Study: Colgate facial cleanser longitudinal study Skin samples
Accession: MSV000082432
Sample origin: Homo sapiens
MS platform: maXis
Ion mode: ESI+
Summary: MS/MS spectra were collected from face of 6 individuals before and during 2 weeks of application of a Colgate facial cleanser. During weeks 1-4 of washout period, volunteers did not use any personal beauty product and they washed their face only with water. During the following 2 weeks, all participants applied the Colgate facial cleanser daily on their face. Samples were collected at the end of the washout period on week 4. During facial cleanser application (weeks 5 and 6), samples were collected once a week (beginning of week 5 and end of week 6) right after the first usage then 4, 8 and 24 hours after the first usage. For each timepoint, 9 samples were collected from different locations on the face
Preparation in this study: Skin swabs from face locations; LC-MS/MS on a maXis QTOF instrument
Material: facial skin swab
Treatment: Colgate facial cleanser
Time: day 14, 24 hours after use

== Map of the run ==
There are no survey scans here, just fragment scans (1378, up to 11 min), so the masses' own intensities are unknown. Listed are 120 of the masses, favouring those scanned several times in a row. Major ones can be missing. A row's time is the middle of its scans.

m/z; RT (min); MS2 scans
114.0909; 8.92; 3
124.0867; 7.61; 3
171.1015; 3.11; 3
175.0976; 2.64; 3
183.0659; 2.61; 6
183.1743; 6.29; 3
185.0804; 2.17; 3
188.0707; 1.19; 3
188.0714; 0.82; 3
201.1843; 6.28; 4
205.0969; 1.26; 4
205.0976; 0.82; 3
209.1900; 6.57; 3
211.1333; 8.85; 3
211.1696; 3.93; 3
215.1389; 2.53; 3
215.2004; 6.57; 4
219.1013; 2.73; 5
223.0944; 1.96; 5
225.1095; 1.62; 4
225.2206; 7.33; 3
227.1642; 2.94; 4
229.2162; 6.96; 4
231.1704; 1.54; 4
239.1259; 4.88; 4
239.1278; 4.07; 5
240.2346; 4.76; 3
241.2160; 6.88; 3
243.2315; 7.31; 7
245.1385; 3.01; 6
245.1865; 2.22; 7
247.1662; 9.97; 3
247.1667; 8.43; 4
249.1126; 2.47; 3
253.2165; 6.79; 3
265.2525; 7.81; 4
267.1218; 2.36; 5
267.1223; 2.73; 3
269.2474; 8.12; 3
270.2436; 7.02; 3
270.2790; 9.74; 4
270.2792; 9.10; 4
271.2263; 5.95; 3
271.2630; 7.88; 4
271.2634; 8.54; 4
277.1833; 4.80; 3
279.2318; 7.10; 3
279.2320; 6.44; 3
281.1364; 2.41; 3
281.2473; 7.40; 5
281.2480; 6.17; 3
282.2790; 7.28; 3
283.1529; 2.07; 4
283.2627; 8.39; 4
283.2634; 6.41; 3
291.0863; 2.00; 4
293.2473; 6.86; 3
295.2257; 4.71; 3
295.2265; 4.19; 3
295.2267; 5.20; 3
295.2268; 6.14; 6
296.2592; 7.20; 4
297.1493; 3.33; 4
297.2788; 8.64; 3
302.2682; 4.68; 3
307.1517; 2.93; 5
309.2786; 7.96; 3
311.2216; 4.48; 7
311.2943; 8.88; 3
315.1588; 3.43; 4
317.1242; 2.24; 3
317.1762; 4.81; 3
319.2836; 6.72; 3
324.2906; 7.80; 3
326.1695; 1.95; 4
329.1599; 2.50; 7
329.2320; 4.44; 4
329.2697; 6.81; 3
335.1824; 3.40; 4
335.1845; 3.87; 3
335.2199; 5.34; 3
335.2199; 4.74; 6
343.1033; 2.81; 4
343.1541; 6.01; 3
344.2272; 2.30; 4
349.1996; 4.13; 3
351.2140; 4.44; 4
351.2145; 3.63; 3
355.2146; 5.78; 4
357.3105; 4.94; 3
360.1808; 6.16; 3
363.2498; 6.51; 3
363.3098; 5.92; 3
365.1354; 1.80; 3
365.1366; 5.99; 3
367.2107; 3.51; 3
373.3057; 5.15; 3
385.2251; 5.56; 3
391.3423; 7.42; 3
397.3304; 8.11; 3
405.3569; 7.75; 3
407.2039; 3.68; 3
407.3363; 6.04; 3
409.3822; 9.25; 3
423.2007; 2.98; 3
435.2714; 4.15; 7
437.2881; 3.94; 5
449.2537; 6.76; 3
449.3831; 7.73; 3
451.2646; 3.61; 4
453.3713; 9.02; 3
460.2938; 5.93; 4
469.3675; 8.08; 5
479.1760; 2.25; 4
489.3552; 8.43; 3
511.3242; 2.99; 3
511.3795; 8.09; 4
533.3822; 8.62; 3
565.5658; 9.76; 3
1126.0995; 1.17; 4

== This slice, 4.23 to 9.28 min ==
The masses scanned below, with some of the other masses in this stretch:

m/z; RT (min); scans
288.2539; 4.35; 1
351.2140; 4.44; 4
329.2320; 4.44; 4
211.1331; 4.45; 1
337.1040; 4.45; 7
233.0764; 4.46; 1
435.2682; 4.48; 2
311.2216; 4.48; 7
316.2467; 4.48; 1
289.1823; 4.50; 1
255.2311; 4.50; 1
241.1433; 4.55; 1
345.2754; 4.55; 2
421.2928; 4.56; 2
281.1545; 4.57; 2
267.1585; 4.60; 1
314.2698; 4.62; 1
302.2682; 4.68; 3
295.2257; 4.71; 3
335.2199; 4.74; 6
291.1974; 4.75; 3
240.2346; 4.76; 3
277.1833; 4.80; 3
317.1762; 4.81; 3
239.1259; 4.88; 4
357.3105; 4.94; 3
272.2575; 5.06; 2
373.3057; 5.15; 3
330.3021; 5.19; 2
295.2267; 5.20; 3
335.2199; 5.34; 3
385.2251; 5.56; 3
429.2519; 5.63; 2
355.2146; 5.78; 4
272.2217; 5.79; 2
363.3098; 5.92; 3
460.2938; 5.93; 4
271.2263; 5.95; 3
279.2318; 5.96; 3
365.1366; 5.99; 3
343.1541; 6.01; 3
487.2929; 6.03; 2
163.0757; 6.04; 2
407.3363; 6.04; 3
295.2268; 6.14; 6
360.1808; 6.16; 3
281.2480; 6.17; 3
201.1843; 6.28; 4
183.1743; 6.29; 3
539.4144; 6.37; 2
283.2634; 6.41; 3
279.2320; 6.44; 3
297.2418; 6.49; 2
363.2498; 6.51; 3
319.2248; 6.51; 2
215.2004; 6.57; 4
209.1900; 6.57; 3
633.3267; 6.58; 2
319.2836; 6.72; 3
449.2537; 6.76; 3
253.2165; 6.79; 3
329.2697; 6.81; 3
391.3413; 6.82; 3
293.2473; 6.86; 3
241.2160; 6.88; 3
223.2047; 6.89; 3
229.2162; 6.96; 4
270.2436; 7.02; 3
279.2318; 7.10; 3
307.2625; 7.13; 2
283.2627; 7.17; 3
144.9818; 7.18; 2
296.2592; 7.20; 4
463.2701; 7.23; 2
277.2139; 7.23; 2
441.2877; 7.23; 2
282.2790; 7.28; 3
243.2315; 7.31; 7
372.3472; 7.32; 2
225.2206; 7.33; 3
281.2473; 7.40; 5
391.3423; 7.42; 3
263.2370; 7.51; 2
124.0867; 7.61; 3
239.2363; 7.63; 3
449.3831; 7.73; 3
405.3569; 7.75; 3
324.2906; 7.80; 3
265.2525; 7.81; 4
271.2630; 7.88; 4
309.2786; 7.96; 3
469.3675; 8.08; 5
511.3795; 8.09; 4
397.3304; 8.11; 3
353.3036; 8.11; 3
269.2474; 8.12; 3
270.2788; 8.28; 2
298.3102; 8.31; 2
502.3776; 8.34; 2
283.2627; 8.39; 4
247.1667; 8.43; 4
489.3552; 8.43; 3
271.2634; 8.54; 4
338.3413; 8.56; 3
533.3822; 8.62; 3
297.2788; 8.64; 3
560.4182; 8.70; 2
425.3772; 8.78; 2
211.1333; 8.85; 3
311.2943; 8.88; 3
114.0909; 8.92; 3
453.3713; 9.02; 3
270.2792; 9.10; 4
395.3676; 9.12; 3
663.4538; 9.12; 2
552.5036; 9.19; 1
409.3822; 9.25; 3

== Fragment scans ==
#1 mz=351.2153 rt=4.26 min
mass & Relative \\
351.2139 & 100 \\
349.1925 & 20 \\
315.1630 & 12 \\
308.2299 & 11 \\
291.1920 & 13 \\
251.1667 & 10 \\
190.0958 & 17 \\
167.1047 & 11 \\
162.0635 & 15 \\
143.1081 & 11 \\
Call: Ion formula probably C20H31O5+. A better scan would help confirm this.

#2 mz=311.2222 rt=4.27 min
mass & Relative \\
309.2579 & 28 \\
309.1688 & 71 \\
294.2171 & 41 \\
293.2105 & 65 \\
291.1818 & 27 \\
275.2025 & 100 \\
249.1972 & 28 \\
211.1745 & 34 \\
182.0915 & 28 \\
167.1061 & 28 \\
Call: Ion C18H31O4+, likely [M+H]+ of C18H30O4; structure open. Some main peaks are unassigned, so the spectrum may be mixed.

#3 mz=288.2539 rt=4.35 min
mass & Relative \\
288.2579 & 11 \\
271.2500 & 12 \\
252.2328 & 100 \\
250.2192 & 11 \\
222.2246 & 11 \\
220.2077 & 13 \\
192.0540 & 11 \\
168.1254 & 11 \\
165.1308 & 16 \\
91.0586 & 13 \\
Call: Ion formula probably C16H34NO3+.
Ranked candidates for C16H33NO3 [M+H]+:
Prosopinine, CCC(O)CCCCCCCC1CCC(O)C(CO)N1, p=13%
2-(hydroxymethyl)-5-undecylpyrrolidine-3,4-diol, CCCCCCCCCCCC1NC(CO)C(O)C1O, p=8%
none of these, p=79%
Peak assignments:
252.2328 = C16H30NO+ (loss of 2 H2O)

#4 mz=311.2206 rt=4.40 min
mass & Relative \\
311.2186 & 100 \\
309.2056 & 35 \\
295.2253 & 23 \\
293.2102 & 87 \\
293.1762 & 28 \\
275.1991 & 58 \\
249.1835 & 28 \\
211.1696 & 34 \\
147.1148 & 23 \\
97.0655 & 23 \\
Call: Ion C18H31O4+, likely [M+H]+ of C18H30O4; structure open.

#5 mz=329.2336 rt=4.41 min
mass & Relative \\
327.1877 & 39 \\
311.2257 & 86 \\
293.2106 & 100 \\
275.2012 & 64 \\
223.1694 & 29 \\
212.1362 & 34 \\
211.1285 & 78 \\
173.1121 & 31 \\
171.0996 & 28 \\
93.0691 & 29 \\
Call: Composition C18H33O5+; not identified further. A better scan would help confirm this. Some main peaks are unassigned, so the spectrum may be mixed.

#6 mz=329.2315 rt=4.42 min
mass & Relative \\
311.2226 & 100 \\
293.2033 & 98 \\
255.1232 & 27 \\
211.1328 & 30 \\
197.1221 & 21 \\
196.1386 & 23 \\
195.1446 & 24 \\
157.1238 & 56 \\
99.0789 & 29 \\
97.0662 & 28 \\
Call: Ion formula probably C18H33O5+. Some main peaks are unassigned, so the spectrum may be mixed.

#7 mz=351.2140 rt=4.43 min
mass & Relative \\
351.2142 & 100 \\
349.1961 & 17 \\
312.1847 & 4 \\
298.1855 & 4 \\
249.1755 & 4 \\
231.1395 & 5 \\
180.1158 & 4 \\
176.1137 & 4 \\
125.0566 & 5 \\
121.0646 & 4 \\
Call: Ion formula probably C20H31O5+. A better scan would help confirm this.

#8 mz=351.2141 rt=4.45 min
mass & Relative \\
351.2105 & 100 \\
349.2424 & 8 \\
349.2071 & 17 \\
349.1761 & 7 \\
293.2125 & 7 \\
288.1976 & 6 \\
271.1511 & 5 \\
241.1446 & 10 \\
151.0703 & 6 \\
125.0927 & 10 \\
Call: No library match. No formula scored well.

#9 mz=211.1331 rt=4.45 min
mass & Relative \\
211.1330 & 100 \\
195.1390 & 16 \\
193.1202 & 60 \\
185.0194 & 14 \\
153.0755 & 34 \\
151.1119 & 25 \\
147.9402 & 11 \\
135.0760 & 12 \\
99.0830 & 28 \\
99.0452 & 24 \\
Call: Ion formula probably C12H19O3+.

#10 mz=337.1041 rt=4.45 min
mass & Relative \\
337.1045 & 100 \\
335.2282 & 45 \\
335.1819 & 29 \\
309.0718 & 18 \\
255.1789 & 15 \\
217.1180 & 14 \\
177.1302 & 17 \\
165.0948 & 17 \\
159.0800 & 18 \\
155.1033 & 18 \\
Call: Composition C18H18NaO5+; not identified further. Another ion of the same compound would help confirm this.

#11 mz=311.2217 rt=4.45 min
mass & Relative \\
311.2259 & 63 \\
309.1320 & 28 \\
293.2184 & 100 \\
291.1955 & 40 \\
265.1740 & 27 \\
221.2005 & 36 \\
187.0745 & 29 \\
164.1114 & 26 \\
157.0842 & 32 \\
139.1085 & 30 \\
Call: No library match. No formula scored well.

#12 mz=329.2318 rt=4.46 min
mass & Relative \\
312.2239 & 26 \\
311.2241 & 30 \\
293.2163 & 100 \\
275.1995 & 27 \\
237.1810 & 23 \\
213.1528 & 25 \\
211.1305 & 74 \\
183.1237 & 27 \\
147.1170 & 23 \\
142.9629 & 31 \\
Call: Ion formula probably C18H33O5+. Some main peaks are unassigned, so the spectrum may be mixed.

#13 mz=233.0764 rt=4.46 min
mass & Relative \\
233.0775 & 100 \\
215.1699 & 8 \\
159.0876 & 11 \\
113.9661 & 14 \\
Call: Ion formula probably C11H14NaO4+. A better scan would help confirm this.

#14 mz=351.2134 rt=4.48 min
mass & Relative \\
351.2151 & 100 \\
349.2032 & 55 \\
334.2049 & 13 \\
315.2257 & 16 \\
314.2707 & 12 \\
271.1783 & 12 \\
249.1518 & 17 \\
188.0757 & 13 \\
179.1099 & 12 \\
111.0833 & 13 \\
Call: Ion formula probably C20H31O5+. A better scan would help confirm this.

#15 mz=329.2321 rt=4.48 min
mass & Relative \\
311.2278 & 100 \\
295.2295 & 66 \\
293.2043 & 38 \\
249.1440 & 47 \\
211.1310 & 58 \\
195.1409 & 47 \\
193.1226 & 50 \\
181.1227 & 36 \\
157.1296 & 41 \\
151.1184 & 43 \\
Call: Composition C18H33O5+; not identified further. A better scan would help confirm this. Some main peaks are unassigned, so the spectrum may be mixed.

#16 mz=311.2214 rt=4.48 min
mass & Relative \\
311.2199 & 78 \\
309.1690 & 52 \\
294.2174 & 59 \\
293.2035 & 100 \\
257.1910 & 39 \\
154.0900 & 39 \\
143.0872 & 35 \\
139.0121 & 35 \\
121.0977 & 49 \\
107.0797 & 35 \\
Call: Composition C18H31O4+; not identified further. A better scan would help confirm this. Some main peaks are unassigned, so the spectrum may be mixed.

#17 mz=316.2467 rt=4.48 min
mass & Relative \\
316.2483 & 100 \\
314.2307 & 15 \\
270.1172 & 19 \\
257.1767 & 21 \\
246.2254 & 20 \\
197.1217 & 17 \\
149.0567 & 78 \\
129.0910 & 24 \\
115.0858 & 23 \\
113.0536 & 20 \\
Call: Ion formula probably C17H34NO4+. A better scan would help confirm this. Some main peaks are unassigned, so the spectrum may be mixed.

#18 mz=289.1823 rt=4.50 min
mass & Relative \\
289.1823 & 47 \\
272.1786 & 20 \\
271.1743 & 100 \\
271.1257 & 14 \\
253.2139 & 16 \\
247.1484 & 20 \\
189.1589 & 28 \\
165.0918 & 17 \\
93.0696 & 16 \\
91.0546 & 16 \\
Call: Ion formula probably C15H29O3S+. A better scan would help confirm this.

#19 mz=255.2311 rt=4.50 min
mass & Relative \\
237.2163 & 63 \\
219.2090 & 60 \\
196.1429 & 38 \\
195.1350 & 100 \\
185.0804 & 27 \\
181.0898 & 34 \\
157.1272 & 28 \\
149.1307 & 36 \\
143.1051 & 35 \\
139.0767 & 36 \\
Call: Ion C16H31O2+, likely [M+H]+ of C16H30O2; structure open. Some main peaks are unassigned, so the spectrum may be mixed.

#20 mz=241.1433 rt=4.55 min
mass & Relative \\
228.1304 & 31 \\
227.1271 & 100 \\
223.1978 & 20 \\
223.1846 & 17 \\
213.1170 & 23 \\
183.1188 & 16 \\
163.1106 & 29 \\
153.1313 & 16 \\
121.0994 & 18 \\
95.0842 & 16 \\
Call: Ion formula probably C13H21O4+. A better scan would help confirm this.
Peak assignments:
95.0842 = C7H11+ (loss of C6H10O4)
163.1106 = C11H15O+ (loss of C2H6O3)
227.1271 = C12H19O4+ (loss of CH2)

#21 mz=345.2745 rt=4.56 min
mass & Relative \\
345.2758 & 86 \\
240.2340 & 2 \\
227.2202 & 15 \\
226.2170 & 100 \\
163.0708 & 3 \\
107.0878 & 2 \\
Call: Tentatively CCCCCCCCCCCC(=O)NCCN(CCO)CC(=O)O or a related isomer (C18H36N2O4, [M+H]+). Likely class: Carboxylic acids and derivatives.
Peak assignments:
226.2170 = C14H28NO+ (loss of C4H9NO3)
345.2758 = C18H37N2O4+ (precursor)

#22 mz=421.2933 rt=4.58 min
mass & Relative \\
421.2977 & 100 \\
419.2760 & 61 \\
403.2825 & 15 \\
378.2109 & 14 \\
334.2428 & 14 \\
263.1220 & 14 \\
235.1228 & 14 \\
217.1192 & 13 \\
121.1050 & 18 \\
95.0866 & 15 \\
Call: Ion formula probably C25H41O5+.

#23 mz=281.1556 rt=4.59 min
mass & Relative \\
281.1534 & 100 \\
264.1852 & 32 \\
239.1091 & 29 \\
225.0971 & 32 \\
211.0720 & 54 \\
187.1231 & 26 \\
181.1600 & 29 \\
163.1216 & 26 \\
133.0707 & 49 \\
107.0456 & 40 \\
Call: Ion formula probably C19H21O2+. A better scan would help confirm this. Some main peaks are unassigned, so the spectrum may be mixed.

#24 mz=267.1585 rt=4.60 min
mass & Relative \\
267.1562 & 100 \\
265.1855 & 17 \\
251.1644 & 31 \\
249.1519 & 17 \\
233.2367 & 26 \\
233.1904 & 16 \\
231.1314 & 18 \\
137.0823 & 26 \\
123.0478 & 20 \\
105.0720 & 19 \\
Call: Ion C15H23O4+, likely [M+H]+ of C15H22O4; structure open.

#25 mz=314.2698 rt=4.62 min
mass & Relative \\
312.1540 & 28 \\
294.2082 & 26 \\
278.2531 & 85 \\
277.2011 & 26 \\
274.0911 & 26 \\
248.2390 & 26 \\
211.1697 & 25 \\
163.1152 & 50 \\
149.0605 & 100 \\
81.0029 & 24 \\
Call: Composition C18H36NO3+; not identified further. A better scan would help confirm this.

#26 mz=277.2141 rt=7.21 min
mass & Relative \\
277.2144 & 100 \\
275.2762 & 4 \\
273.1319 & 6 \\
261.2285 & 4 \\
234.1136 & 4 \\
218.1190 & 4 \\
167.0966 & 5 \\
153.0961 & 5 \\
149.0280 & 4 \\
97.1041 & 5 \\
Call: Ion formula probably C16H30NaO2+. A better scan would help confirm this.

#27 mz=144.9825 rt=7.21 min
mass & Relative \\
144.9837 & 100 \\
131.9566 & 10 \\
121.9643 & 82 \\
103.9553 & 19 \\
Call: Ion formula probably C5H2N2NaS+. Some main peaks are unassigned, so the spectrum may be mixed.

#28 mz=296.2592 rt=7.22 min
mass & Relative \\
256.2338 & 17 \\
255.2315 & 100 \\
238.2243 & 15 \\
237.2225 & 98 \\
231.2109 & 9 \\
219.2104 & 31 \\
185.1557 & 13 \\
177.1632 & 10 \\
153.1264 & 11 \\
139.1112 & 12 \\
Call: Ion formula probably C18H34NO2+. Another ion of the same compound would help confirm this.
Peak assignments:
139.1112 = C9H15O+ (loss of C9H19NO)
153.1264 = C10H17O+ (loss of C8H17NO)
177.1632 = C13H21+ (loss of C5H13NO2)
219.2104 = C16H27+ (loss of C2H7NO2)
231.2109 = C17H27+
237.2225 = C16H29O+ (loss of C2H5NO)
255.2315 = C16H31O2+ (loss of C2H3N)

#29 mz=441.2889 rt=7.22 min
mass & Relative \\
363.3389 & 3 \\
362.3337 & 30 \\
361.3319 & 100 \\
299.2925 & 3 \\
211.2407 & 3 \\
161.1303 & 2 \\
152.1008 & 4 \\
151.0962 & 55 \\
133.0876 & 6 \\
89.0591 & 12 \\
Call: Tentatively 2-[2-(2-pentadecoxyethoxy)ethoxy]ethyl hydrogen sulfate, CCCCCCCCCCCCCCCOCCOCCOCCOS(=O)(=O)O or a related isomer (C21H44O7S, [M+H]+). Likely class: Organic sulfuric acids and derivatives.
Peak assignments:
89.0591 = C4H9O2+
151.0962 = C6H15O4+
361.3319 = C21H45O4+ (loss of SO3)

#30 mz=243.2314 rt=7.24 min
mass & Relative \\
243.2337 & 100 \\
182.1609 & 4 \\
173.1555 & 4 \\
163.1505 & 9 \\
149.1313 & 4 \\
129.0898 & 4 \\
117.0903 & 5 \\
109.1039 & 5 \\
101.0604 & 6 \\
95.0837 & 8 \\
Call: Ion formula probably C15H31O2+.

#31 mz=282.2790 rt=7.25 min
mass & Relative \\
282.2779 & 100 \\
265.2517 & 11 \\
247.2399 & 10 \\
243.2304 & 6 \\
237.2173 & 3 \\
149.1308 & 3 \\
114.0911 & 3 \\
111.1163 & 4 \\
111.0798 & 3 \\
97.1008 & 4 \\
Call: A weak lead: FA 18:1 amide, C18H35NO, [M+H]+.
Peak assignments:
97.1008 = C7H13+ (loss of C11H23NO)
111.0798 = C7H11O+ (loss of C11H25N)
111.1163 = C8H15+ (loss of C10H21NO)
114.0911 = C6H12NO+ (loss of C12H24)
247.2399 = C18H31+ (loss of H2O + NH3)
265.2517 = C18H33O+ (loss of NH3)
282.2779 = C18H36NO+ (precursor)

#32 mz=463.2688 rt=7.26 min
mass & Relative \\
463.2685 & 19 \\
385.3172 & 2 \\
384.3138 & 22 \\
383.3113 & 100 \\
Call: Appears at about the same time as scan 29, and the two masses fit one molecule, C21H44O7S, as [M+H]+ there and [M+Na]+ here. [M+Na]+ of C21H44O7S; probably 2-[2-(2-pentadecoxyethoxy)ethoxy]ethyl hydrogen sulfate, CCCCCCCCCCCCCCCOCCOCCOCCOS(=O)(=O)O or a near isomer. Likely class: Organic sulfuric acids and derivatives.
Peak assignments:
383.3113 = C21H44NaO4+ (loss of SO3)
463.2685 = C21H44NaO7S+ (precursor)

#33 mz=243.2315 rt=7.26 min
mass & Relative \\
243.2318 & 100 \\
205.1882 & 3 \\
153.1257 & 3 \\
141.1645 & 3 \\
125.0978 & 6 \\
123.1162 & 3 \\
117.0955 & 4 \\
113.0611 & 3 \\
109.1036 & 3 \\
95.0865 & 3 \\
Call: Ion C15H31O2+, likely [M+H]+ of C15H30O2; structure open.

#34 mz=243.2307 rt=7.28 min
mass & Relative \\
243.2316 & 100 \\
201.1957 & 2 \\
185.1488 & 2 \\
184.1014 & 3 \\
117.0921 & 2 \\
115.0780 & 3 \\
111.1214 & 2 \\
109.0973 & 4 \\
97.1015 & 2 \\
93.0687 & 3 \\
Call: Composition C15H31O2+; not identified further. A better scan would help confirm this.

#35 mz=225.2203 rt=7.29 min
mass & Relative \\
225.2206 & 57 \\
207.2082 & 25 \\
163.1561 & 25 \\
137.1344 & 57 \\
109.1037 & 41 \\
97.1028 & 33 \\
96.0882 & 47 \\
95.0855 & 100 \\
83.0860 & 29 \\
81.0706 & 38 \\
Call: Comes out with scan 33, and together they fit one molecule, C15H30O2, as [M+H]+ there and [M+H-H2O]+ here. Going by this scan only: A weak lead: FOH 15:2, C15H28O, [M+H]+. Some main peaks are unassigned, so the spectrum may be mixed.

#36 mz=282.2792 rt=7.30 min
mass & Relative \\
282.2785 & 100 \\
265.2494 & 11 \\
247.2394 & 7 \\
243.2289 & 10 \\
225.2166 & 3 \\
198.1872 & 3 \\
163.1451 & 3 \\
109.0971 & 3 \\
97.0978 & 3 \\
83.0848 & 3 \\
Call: Composition C18H36NO+; not identified further.

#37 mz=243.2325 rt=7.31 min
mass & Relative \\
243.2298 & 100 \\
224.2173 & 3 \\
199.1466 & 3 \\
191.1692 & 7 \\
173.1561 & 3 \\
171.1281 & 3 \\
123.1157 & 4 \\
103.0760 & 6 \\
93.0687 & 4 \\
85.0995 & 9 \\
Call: Ion C15H31O2+, likely [M+H]+ of C15H30O2; structure open.

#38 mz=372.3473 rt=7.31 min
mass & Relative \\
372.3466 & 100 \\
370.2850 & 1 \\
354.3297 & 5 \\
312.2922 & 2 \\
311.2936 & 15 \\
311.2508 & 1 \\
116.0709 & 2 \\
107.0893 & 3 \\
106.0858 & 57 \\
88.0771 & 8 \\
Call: Ion C22H46NO3+, likely [M+H]+ of C22H45NO3; structure open. Likely class: Fatty Acyls. A better scan would help confirm this.
Ranked candidates for C22H45NO3 [M+H]+:
N,N-bis(2-hydroxyethyl)octadecanamide, CCCCCCCCCCCCCCCCCC(=O)N(CCO)CCO, p=39%
none of these, p=61%
Peak assignments:
106.0858 = C4H12NO2+
311.2936 = C20H39O2+ (loss of C2H7NO)
372.3466 = C22H46NO3+ (precursor)

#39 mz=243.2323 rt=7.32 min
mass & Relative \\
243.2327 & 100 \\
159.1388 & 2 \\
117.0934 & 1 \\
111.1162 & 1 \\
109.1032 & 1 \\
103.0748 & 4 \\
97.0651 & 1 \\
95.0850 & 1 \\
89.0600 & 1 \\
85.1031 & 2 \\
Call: Ion C15H31O2+, likely [M+H]+ of C15H30O2; structure open. Likely class: Fatty Acyls.
Ranked candidates for C15H30O2 [M+H]+:
Pentadecanoic acid, CCCCCCCCCCCCCCC(=O)O, p=21%
Methyl tetradecanoate, CCCCCCCCCCCCCC(=O)OC, p=6%
none of these, p=73%
Peak assignments:
95.0850 = C7H11+
97.0651 = C6H9O+
103.0748 = C5H11O2+ (loss of C10H20)
111.1162 = C8H15+ (loss of C7H16O2)
159.1388 = C9H19O2+ (loss of C6H12)
243.2327 = C15H31O2+ (precursor)

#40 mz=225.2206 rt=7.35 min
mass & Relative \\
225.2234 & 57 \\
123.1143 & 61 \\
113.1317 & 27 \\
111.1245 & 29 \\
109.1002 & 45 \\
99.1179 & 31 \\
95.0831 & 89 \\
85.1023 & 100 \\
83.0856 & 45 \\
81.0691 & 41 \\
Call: Comes out with scan 33, and the two masses fit one molecule, C15H30O2, as [M+H]+ there and [M+H-H2O]+ here. From this scan alone: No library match. No formula scored well. Small ions: 113.1317 C8H17+, 99.1179 C7H15+, 85.1023 C6H13+, 83.0856 C6H11+.

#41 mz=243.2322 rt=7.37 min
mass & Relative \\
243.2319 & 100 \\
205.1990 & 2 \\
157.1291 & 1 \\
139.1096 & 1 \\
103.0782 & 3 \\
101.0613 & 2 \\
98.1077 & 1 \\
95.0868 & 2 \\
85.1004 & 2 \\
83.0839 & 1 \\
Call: Ion C15H31O2+, likely [M+H]+ of C15H30O2; structure open.

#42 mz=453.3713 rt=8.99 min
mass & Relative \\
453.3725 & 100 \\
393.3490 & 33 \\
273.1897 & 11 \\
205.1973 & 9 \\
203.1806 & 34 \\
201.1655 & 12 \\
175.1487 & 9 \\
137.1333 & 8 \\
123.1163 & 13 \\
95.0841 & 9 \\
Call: Ion formula probably C31H49O2+.

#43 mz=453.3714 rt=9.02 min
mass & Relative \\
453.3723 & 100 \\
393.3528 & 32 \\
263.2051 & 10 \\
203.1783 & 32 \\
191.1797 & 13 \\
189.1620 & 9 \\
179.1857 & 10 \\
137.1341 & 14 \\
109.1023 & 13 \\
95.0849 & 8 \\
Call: Composition C31H49O2+; not identified further. A better scan would help confirm this.
Ranked candidates for C31H48O2 [M+H]+:
COC(=O)C12CCC(C)(C)CC1C1=CCC3C4(C)CC=CC(C)(C)C4CCC3(C)C1(C)CC2, p=16%
COC(=O)C12CCC(C)(C)CC1C1=CCC3C4(C)CCC(=C(C)C)C4CCC3(C)C1(C)CC2, p=7%
none of these, p=77%
Peak assignments:
95.0849 = C7H11+
109.1023 = C8H13+
189.1620 = C14H21+
191.1797 = C14H23+
203.1783 = C15H23+
393.3528 = C29H45+ (loss of C2H4O2)
453.3723 = C31H49O2+ (precursor)

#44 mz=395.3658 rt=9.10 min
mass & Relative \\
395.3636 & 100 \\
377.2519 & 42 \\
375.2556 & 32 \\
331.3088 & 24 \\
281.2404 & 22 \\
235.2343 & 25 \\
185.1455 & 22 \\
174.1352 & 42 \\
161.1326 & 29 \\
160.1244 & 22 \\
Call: Ion formula probably C29H47+. A better scan would help confirm this. Some main peaks are unassigned, so the spectrum may be mixed.

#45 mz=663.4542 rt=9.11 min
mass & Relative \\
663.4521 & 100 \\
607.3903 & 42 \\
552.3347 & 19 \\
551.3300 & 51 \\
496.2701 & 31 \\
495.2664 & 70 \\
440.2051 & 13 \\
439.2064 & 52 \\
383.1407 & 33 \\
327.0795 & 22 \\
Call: Composition C42H64O4P+; not identified further. A better scan would help confirm this.
Ranked candidates for C42H63O4P [M+H]+:
Tris(2,4-di-tert-butylphenyl)phosphate, CC(C)(C)c1ccc(OP(=O)(Oc2ccc(C(C)(C)C)cc2C(C)(C)C)Oc2ccc(C(C)(C)C)cc2C(C)(C)C)c(C(C)(C)C)c1, p=14%
tris(2,6-ditert-butylphenyl) phosphate, CC(C)(C)c1cccc(C(C)(C)C)c1OP(=O)(Oc1c(C(C)(C)C)cccc1C(C)(C)C)Oc1c(C(C)(C)C)cccc1C(C)(C)C, p=5%
tris(2,5-ditert-butylphenyl) phosphate, CC(C)(C)c1ccc(C(C)(C)C)c(OP(=O)(Oc2cc(C(C)(C)C)ccc2C(C)(C)C)Oc2cc(C(C)(C)C)ccc2C(C)(C)C)c1, p=3%
none of these, p=78%
Peak assignments:
383.1407 = C22H24O4P+
495.2664 = C30H40O4P+ (loss of C12H24)
551.3300 = C34H48O4P+ (loss of C8H16)
607.3903 = C38H56O4P+ (loss of C4H8)
663.4521 = C42H64O4P+ (precursor)

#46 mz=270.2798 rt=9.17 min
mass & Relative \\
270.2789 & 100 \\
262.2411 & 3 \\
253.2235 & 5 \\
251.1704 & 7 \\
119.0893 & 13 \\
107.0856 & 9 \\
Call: Composition C17H36NO+; not identified further. A better scan would help confirm this.

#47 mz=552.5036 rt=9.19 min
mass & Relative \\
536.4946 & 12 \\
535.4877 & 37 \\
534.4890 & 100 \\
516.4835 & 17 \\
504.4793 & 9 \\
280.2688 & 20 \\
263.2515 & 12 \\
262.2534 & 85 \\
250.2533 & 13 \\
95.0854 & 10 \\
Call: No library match. No formula scored well. Precursor loses 2 H2O to 516.4835. Small ions: 95.0854 C7H11+.

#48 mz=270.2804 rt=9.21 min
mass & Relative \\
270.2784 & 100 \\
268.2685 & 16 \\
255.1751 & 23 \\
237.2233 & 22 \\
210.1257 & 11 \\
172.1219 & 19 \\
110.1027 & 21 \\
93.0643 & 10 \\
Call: Ion formula probably C17H36NO+. A better scan would help confirm this. Some main peaks are unassigned, so the spectrum may be mixed.

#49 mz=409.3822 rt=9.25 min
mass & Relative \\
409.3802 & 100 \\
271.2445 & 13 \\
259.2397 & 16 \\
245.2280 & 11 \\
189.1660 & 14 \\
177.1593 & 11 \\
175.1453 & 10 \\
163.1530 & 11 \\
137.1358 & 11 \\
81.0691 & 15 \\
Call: Ion formula probably C30H49+.

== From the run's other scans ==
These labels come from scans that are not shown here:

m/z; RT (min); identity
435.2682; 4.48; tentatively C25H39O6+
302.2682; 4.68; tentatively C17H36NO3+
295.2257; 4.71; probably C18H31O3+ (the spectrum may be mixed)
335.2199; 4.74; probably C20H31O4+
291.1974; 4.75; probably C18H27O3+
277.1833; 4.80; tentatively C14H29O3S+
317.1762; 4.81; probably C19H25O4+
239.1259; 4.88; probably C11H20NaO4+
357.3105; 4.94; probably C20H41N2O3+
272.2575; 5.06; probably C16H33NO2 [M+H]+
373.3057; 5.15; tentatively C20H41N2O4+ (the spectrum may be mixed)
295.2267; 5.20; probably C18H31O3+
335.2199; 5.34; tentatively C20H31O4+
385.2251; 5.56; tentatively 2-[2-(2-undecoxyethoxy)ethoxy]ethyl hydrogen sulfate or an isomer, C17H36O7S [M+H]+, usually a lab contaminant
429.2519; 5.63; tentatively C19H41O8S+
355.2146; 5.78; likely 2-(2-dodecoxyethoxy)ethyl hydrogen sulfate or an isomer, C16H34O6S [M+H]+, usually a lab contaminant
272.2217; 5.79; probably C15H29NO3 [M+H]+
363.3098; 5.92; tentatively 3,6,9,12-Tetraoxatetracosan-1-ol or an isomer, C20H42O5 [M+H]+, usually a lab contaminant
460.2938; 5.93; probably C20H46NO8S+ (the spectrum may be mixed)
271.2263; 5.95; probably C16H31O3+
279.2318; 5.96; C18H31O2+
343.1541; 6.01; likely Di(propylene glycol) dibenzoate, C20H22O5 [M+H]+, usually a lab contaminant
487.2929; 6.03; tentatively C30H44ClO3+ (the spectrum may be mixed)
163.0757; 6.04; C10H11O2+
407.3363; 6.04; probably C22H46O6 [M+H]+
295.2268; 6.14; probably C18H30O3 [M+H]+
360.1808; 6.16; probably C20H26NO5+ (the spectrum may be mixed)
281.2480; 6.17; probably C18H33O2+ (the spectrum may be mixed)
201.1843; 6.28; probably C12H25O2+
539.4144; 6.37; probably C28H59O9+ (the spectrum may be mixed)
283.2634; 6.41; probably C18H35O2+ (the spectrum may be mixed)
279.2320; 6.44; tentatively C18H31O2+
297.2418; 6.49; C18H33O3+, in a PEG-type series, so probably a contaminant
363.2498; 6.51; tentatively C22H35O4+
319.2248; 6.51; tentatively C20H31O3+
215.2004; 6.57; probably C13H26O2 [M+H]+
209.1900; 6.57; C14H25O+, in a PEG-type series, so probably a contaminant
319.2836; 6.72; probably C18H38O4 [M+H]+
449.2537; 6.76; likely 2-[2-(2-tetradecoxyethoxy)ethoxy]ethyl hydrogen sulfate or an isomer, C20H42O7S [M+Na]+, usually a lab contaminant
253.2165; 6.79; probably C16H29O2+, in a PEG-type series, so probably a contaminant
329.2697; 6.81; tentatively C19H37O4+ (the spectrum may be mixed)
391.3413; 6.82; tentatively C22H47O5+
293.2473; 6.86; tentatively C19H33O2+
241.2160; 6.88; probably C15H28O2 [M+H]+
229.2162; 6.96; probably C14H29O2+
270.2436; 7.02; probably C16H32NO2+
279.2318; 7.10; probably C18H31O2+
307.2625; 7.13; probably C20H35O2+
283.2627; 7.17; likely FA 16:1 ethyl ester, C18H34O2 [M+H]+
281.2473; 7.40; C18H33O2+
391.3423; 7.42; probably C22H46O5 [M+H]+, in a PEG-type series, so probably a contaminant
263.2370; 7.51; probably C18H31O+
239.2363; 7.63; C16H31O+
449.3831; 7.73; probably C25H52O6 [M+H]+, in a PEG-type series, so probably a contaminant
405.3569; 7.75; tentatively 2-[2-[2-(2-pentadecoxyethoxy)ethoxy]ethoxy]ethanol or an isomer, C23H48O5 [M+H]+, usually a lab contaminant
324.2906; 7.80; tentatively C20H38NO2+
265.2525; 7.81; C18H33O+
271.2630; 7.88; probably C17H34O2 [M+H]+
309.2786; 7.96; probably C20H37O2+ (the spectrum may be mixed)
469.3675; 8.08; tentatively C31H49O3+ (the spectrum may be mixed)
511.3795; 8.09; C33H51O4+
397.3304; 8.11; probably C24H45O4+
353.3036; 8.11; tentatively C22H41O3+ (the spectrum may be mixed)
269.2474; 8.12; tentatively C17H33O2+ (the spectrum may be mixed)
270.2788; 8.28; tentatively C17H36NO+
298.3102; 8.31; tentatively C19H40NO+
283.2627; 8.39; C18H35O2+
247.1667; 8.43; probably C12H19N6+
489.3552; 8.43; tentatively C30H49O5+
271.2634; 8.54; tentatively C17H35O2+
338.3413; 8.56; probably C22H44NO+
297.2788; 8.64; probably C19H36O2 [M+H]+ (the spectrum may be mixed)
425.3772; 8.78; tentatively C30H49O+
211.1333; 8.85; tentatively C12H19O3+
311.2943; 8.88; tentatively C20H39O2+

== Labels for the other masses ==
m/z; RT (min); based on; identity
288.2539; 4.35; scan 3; tentatively C16H34NO3+
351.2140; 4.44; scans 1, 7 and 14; tentatively C20H31O5+
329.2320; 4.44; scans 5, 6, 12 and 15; probably C18H33O5+ (the spectrum may be mixed)
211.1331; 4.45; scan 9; tentatively C12H19O3+
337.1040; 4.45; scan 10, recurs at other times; probably C18H18NaO5+ (perhaps background, or a peak's tail)
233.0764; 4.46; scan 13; tentatively C11H14NaO4+
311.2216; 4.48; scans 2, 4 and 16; probably C18H30O4 [M+H]+ (the spectrum may be mixed)
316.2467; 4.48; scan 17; tentatively C17H34NO4+ (the spectrum may be mixed)
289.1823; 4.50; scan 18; tentatively C15H29O3S+
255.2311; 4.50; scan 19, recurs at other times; probably C16H30O2 [M+H]+ (the spectrum may be mixed) (perhaps background, or a peak's tail)
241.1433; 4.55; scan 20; tentatively C13H21O4+
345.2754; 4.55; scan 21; tentatively CCCCCCCCCCCC(=O)NCCN(CCO)CC(=O)O or an isomer, C18H36N2O4 [M+H]+, usually a lab contaminant
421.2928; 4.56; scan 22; tentatively C25H41O5+
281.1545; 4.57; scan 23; tentatively C19H21O2+ (the spectrum may be mixed)
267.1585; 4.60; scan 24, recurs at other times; probably C15H22O4 [M+H]+ (perhaps background, or a peak's tail)
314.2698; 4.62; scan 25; probably C18H36NO3+
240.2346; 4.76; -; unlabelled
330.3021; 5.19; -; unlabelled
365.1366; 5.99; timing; probably [M+Na]+ of the molecule that gives 343.1541 (likely Di(propylene glycol) dibenzoate), usually a lab contaminant
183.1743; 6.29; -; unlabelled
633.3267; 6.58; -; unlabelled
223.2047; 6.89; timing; probably [M+H-H2O]+ of the molecule that gives 241.2160 (C15H28O2)
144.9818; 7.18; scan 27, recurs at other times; tentatively C5H2N2NaS+ (the spectrum may be mixed) (perhaps background, or a peak's tail)
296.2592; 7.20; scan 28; tentatively C18H34NO2+
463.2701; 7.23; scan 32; likely 2-[2-(2-pentadecoxyethoxy)ethoxy]ethyl hydrogen sulfate or an isomer, C21H44O7S [M+Na]+, usually a lab contaminant
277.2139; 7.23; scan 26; tentatively C16H30NaO2+
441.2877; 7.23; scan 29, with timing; probably [M+H]+ of the molecule that gives 463.2701 (C21H44O7S), usually a lab contaminant
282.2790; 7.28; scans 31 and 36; tentatively FA 18:1 amide, C18H35NO [M+H]+, usually a lab contaminant
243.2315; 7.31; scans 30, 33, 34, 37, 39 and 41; probably C15H30O2 [M+H]+
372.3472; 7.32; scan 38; probably C22H45NO3 [M+H]+
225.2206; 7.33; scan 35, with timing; tentatively FOH 15:2, C15H28O [M+H]+ (the spectrum may be mixed), though it may just be [M+H-H2O]+ of the molecule that gives 243.2315 (C15H30O2)
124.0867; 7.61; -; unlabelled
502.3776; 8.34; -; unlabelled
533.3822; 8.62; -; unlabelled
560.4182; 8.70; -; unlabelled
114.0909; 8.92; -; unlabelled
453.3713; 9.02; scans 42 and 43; tentatively C31H49O2+
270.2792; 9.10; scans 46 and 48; probably C17H36NO+
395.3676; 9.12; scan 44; tentatively C29H47+ (the spectrum may be mixed)
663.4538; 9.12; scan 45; probably C42H64O4P+
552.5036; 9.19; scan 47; unlabelled
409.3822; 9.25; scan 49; tentatively C30H49+

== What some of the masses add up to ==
- At 6.01 min, 2 masses probably come from one molecule, likely Di(propylene glycol) dibenzoate (C20H22O5), usually a lab contaminant: 343.1541 [M+H]+ and 365.1366 [M+Na]+.
- At 6.88 min, 2 masses probably come from one molecule, C15H28O2: 241.2160 [M+H]+ and 223.2047 [M+H-H2O]+.
- At 7.23 min, 2 masses probably come from one molecule, likely 2-[2-(2-pentadecoxyethoxy)ethoxy]ethyl hydrogen sulfate or an isomer (C21H44O7S), usually a lab contaminant: 463.2701 [M+Na]+ and 441.2877 [M+H]+.